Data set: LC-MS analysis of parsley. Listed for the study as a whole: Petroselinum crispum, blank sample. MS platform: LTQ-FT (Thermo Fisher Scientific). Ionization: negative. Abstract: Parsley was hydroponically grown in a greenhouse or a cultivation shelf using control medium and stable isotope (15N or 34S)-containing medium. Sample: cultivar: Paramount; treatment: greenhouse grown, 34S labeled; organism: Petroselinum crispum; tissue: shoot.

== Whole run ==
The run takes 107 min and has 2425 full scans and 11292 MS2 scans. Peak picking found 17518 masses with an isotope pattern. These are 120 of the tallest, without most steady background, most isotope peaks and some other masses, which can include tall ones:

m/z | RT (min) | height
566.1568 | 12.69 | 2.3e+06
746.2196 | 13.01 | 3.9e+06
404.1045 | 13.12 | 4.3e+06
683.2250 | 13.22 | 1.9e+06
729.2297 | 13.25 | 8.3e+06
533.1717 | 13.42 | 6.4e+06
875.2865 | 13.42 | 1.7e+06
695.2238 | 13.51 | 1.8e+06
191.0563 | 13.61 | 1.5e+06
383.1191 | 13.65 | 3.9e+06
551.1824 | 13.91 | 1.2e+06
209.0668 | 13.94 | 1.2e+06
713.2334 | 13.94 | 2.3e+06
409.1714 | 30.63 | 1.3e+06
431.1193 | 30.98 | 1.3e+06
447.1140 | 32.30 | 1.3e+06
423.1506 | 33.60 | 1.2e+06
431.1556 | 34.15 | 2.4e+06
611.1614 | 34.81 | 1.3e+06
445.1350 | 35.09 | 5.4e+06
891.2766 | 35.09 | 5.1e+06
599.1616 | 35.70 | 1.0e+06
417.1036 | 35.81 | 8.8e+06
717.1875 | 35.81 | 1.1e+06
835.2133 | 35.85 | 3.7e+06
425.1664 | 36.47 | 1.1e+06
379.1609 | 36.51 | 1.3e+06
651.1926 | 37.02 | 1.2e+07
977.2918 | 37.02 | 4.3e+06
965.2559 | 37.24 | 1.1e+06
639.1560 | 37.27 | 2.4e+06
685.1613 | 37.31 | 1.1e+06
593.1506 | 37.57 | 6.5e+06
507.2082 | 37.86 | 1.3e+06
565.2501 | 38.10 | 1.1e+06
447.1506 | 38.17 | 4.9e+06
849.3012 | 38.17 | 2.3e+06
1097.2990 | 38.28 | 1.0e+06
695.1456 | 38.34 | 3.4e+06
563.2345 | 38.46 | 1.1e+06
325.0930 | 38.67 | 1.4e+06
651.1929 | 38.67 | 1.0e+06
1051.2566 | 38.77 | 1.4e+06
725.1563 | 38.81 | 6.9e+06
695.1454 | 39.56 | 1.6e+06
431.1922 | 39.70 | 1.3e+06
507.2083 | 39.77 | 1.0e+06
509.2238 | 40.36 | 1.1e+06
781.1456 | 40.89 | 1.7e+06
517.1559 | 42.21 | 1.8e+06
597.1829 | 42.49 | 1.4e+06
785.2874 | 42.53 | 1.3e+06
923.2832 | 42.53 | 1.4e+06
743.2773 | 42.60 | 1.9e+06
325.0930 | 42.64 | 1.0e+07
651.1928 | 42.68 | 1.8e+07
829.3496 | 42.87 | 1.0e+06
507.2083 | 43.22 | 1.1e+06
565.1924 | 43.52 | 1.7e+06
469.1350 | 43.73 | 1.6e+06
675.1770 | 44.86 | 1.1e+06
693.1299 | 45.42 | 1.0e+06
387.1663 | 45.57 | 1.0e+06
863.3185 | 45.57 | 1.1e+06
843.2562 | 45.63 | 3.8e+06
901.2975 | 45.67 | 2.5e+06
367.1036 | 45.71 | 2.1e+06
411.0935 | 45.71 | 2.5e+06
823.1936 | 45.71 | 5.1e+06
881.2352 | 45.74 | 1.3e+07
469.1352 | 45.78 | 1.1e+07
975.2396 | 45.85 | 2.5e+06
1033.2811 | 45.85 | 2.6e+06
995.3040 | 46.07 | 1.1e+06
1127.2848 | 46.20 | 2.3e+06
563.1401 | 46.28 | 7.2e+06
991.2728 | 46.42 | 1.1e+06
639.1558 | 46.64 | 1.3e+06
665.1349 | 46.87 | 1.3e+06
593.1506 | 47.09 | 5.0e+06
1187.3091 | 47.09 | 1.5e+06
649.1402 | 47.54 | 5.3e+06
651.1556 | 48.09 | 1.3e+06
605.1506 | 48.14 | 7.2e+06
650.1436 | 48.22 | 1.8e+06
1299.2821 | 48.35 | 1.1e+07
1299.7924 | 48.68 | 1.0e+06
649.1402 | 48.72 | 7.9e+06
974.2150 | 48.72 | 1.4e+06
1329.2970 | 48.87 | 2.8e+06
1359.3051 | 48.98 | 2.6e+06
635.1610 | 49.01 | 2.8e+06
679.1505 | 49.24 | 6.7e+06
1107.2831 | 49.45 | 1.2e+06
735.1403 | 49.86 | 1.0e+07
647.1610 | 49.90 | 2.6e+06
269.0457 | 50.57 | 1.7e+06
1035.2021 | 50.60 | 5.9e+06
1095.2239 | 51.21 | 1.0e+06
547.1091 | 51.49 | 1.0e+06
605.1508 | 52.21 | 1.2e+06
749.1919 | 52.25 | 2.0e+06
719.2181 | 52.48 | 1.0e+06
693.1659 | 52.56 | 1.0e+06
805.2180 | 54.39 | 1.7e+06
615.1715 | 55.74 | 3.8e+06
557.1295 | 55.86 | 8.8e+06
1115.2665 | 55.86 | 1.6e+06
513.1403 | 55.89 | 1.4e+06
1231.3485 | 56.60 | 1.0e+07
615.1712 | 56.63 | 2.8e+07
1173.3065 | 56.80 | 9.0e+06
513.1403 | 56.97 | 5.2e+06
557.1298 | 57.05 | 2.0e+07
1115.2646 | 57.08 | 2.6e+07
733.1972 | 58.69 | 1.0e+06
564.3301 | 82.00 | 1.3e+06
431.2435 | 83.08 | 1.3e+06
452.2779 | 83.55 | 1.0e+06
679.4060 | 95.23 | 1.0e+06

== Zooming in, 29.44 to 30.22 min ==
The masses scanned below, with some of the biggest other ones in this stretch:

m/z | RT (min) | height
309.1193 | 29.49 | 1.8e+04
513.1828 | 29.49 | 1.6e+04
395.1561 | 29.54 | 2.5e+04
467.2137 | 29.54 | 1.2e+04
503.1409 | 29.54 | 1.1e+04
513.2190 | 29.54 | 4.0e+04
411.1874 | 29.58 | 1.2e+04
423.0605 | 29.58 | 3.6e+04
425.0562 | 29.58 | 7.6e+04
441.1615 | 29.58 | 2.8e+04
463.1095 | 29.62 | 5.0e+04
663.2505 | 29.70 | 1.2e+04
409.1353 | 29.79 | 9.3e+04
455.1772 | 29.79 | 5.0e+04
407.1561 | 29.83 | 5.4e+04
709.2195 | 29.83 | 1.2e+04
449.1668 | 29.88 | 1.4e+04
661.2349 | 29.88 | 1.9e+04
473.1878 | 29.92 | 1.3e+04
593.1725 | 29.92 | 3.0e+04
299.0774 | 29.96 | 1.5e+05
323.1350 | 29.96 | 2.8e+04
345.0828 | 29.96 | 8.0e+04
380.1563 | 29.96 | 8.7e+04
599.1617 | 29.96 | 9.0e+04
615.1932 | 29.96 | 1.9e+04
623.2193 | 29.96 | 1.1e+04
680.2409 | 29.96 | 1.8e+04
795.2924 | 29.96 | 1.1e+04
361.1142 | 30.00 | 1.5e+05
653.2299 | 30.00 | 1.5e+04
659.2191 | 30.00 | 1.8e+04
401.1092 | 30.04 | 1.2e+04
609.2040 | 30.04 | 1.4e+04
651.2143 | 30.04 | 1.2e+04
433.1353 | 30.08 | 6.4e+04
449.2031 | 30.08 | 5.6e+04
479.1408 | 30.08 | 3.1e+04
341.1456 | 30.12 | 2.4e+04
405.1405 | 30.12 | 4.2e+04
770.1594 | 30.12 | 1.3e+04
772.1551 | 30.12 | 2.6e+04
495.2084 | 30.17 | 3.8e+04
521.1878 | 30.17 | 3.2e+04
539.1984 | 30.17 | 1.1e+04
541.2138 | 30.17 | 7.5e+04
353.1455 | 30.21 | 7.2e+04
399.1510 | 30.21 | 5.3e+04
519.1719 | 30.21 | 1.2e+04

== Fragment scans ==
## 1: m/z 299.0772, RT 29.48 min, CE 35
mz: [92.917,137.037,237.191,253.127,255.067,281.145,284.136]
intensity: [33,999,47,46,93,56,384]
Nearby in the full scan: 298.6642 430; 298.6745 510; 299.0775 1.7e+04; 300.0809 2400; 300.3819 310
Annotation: Composition C13H15O8-; not identified further. A better scan would help confirm this. Some main peaks are unassigned, so the spectrum may be mixed.

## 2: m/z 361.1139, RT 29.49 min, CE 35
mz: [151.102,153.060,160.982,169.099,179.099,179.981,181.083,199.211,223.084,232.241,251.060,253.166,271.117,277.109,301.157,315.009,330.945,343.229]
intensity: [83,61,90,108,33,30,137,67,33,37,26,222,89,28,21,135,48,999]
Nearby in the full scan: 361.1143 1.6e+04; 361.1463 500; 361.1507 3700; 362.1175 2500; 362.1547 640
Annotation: Composition C15H21O10-; not identified further. A better scan would help confirm this. Some main peaks are unassigned, so the spectrum may be mixed.

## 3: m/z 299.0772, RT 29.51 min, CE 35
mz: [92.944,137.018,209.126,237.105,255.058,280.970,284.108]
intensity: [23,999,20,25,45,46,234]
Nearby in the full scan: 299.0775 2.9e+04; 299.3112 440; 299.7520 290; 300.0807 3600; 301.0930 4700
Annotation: Composition C13H15O8-; not identified further. A better scan would help confirm this. Some main peaks are unassigned, so the spectrum may be mixed.

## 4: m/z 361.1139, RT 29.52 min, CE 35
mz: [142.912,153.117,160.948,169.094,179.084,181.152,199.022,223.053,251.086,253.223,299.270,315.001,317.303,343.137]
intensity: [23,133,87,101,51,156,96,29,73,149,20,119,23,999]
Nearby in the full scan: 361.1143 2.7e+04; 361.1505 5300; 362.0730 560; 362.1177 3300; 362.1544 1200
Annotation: Composition C15H21O10-; not identified further. A better scan would help confirm this. Some main peaks are unassigned, so the spectrum may be mixed.

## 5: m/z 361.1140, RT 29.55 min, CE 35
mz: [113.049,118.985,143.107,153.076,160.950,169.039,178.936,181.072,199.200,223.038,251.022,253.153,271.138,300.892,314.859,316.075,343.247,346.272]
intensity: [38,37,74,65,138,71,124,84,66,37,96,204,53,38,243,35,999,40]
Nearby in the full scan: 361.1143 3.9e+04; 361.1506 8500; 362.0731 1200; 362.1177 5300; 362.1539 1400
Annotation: Composition C15H21O10-; not identified further. A better scan would help confirm this. Some main peaks are unassigned, so the spectrum may be mixed.

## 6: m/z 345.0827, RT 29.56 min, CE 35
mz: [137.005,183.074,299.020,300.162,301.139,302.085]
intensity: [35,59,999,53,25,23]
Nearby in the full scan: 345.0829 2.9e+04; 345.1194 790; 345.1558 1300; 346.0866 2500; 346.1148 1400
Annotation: Ion formula probably C14H17O10-. Another ion of the same compound would help confirm this. Some main peaks are unassigned, so the spectrum may be mixed.

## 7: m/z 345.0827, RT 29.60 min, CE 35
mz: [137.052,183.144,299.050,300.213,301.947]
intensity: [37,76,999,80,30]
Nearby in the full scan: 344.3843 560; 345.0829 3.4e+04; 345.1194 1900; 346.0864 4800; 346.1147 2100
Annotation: Ion formula probably C14H17O10-. Another ion of the same compound would help confirm this. Some main peaks are unassigned, so the spectrum may be mixed.

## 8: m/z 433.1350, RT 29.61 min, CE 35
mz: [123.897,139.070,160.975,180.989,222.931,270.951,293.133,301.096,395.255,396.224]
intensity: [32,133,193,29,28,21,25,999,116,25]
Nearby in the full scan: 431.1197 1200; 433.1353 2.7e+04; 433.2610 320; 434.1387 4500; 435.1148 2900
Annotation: Ion formula probably C18H25O12-.

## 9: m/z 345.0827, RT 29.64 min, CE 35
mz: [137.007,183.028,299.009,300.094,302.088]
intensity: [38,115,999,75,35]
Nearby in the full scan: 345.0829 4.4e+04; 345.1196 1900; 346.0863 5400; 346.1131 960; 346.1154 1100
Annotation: Composition C14H17O10-; not identified further. Another ion of the same compound would help confirm this. Some main peaks are unassigned, so the spectrum may be mixed.

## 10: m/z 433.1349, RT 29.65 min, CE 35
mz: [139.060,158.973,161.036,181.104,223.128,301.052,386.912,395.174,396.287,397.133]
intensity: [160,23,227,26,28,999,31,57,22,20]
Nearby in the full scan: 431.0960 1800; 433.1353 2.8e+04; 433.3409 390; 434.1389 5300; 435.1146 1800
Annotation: Composition C18H25O12-; not identified further. A better scan would help confirm this. Some main peaks are unassigned, so the spectrum may be mixed.

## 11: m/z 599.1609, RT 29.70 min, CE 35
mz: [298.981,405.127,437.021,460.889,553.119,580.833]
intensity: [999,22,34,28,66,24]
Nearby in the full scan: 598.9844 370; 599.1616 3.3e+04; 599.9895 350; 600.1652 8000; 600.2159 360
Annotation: Ion formula probably C26H31O16-. A better scan would help confirm this.

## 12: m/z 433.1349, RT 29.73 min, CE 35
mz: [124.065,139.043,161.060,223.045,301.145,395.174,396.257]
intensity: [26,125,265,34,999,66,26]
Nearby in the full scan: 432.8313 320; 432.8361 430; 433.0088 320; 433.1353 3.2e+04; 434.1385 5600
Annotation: Composition C18H25O12-; not identified further. A better scan would help confirm this. Some main peaks are unassigned, so the spectrum may be mixed.

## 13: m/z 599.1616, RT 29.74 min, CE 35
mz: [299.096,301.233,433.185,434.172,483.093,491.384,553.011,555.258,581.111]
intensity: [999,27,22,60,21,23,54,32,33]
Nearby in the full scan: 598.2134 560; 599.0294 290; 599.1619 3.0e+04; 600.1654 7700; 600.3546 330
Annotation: Ion formula probably C26H31O16-.

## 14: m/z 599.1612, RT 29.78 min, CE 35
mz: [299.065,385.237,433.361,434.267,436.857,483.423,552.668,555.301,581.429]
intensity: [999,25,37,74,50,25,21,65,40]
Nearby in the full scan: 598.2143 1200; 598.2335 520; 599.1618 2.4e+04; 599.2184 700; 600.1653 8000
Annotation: Ion formula probably C26H31O16-. A better scan would help confirm this. Some main peaks are unassigned, so the spectrum may be mixed.

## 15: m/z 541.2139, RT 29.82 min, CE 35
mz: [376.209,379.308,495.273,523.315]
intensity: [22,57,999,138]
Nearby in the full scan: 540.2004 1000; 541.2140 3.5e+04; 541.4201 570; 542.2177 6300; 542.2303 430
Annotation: Ion formula probably C22H37O15-. A better scan would help confirm this. Some main peaks are unassigned, so the spectrum may be mixed.

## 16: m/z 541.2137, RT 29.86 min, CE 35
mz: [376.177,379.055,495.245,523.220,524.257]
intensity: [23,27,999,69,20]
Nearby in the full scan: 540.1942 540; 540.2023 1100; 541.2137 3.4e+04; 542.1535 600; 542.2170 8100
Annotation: Ion formula probably C22H37O15-. A better scan would help confirm this. Some main peaks are unassigned, so the spectrum may be mixed.

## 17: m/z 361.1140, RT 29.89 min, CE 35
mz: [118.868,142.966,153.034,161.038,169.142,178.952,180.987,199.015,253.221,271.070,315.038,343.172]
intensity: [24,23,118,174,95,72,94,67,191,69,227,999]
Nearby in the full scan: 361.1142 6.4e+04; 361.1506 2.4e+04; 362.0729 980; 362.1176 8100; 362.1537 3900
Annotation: Composition C15H21O10-; not identified further. A better scan would help confirm this. Some main peaks are unassigned, so the spectrum may be mixed.

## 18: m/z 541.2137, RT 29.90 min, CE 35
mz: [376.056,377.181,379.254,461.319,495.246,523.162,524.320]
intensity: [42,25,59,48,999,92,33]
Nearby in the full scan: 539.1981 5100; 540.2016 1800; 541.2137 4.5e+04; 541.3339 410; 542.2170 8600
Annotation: Ion formula probably C22H37O15-. A better scan would help confirm this. Some main peaks are unassigned, so the spectrum may be mixed.

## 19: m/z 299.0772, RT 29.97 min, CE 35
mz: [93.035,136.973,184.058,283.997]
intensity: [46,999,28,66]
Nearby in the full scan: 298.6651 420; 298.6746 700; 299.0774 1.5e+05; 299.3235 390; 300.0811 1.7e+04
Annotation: Level 4: C13H16O8 | [M-H]-.
Peak assignments: m/z 93.035 C6H5O-

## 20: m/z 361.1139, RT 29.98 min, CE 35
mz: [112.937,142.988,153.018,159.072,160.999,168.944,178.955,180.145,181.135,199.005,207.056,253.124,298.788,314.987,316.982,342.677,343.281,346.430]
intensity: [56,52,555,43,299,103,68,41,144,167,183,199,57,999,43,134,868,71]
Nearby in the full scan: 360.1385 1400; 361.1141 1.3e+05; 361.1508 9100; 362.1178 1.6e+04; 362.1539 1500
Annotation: Composition C15H21O10-; not identified further. A better scan would help confirm this. Some main peaks are unassigned, so the spectrum may be mixed.

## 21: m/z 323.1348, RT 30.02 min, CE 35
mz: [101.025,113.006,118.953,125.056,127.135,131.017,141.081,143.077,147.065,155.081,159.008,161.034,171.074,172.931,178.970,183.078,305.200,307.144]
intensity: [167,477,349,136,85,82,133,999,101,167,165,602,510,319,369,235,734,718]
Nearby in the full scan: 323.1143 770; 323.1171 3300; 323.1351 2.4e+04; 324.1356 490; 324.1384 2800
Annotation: Ion formula probably C13H23O9-. Some main peaks are unassigned, so the spectrum may be mixed.

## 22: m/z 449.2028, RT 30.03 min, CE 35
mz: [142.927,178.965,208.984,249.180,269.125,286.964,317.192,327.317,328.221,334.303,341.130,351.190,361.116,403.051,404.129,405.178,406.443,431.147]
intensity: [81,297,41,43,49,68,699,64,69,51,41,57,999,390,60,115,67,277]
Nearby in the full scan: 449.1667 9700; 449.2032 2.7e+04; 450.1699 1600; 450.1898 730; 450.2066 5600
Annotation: Ion formula probably C20H33O11-. Some main peaks are unassigned, so the spectrum may be mixed.

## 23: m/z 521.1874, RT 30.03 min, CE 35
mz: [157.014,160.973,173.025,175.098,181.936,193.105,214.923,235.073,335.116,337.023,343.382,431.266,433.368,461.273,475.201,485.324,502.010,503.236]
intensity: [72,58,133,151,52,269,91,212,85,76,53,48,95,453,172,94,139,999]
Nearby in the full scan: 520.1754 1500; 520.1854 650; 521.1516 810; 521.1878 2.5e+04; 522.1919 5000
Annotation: Ion formula probably C22H33O14-. Some main peaks are unassigned, so the spectrum may be mixed.

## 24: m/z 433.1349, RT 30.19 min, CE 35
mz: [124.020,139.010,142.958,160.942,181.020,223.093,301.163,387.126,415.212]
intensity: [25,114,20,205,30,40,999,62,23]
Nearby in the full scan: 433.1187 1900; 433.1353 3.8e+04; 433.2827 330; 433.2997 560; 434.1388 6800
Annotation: Candidate ion formulas, none certain: C22H26ClN2O3S- 0.16.

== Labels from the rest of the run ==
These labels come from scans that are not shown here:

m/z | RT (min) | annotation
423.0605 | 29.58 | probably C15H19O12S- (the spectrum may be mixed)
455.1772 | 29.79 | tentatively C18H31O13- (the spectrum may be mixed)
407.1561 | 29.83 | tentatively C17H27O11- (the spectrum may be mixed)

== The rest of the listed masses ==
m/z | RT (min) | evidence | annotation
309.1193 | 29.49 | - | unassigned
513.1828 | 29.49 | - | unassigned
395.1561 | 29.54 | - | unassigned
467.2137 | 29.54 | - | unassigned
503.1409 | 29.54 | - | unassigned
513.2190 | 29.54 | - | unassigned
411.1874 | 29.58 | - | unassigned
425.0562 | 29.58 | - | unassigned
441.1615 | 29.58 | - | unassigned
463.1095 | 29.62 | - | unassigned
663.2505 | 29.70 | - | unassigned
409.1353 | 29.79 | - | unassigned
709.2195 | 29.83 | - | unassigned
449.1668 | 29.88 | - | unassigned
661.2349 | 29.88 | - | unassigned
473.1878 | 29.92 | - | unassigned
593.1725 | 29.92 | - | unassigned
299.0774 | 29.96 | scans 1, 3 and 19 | probably C13H16O8 [M-H]-
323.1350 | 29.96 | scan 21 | tentatively C13H23O9- (the spectrum may be mixed)
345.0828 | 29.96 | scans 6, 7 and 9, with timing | probably [M+HCOO]- of the molecule that gives 299.0774 (C13H16O8)
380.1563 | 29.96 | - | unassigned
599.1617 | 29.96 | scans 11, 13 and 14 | tentatively C26H31O16-
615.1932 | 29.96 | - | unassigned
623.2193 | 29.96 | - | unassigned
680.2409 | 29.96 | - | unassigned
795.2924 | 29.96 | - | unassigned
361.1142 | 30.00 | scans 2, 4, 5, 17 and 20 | probably C15H21O10- (the spectrum may be mixed)
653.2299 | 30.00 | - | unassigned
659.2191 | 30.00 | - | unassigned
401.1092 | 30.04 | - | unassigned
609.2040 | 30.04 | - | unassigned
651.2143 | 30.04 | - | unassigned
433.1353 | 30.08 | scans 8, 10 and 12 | tentatively C18H25O12-
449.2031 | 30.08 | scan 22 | tentatively C20H33O11- (the spectrum may be mixed)
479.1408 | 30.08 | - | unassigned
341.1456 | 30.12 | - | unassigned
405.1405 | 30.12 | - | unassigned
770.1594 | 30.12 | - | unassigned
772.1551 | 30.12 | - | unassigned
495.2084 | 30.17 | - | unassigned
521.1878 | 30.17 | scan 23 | tentatively C22H33O14- (the spectrum may be mixed)
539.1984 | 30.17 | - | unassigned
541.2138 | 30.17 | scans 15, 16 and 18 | tentatively C22H37O15- (the spectrum may be mixed)
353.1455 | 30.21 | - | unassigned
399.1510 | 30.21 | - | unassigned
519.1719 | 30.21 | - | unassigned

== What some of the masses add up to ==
- At 29.96 min, 2 masses probably come from one molecule, C13H16O8: 299.0774 [M-H]- and 345.0828 [M+HCOO]-.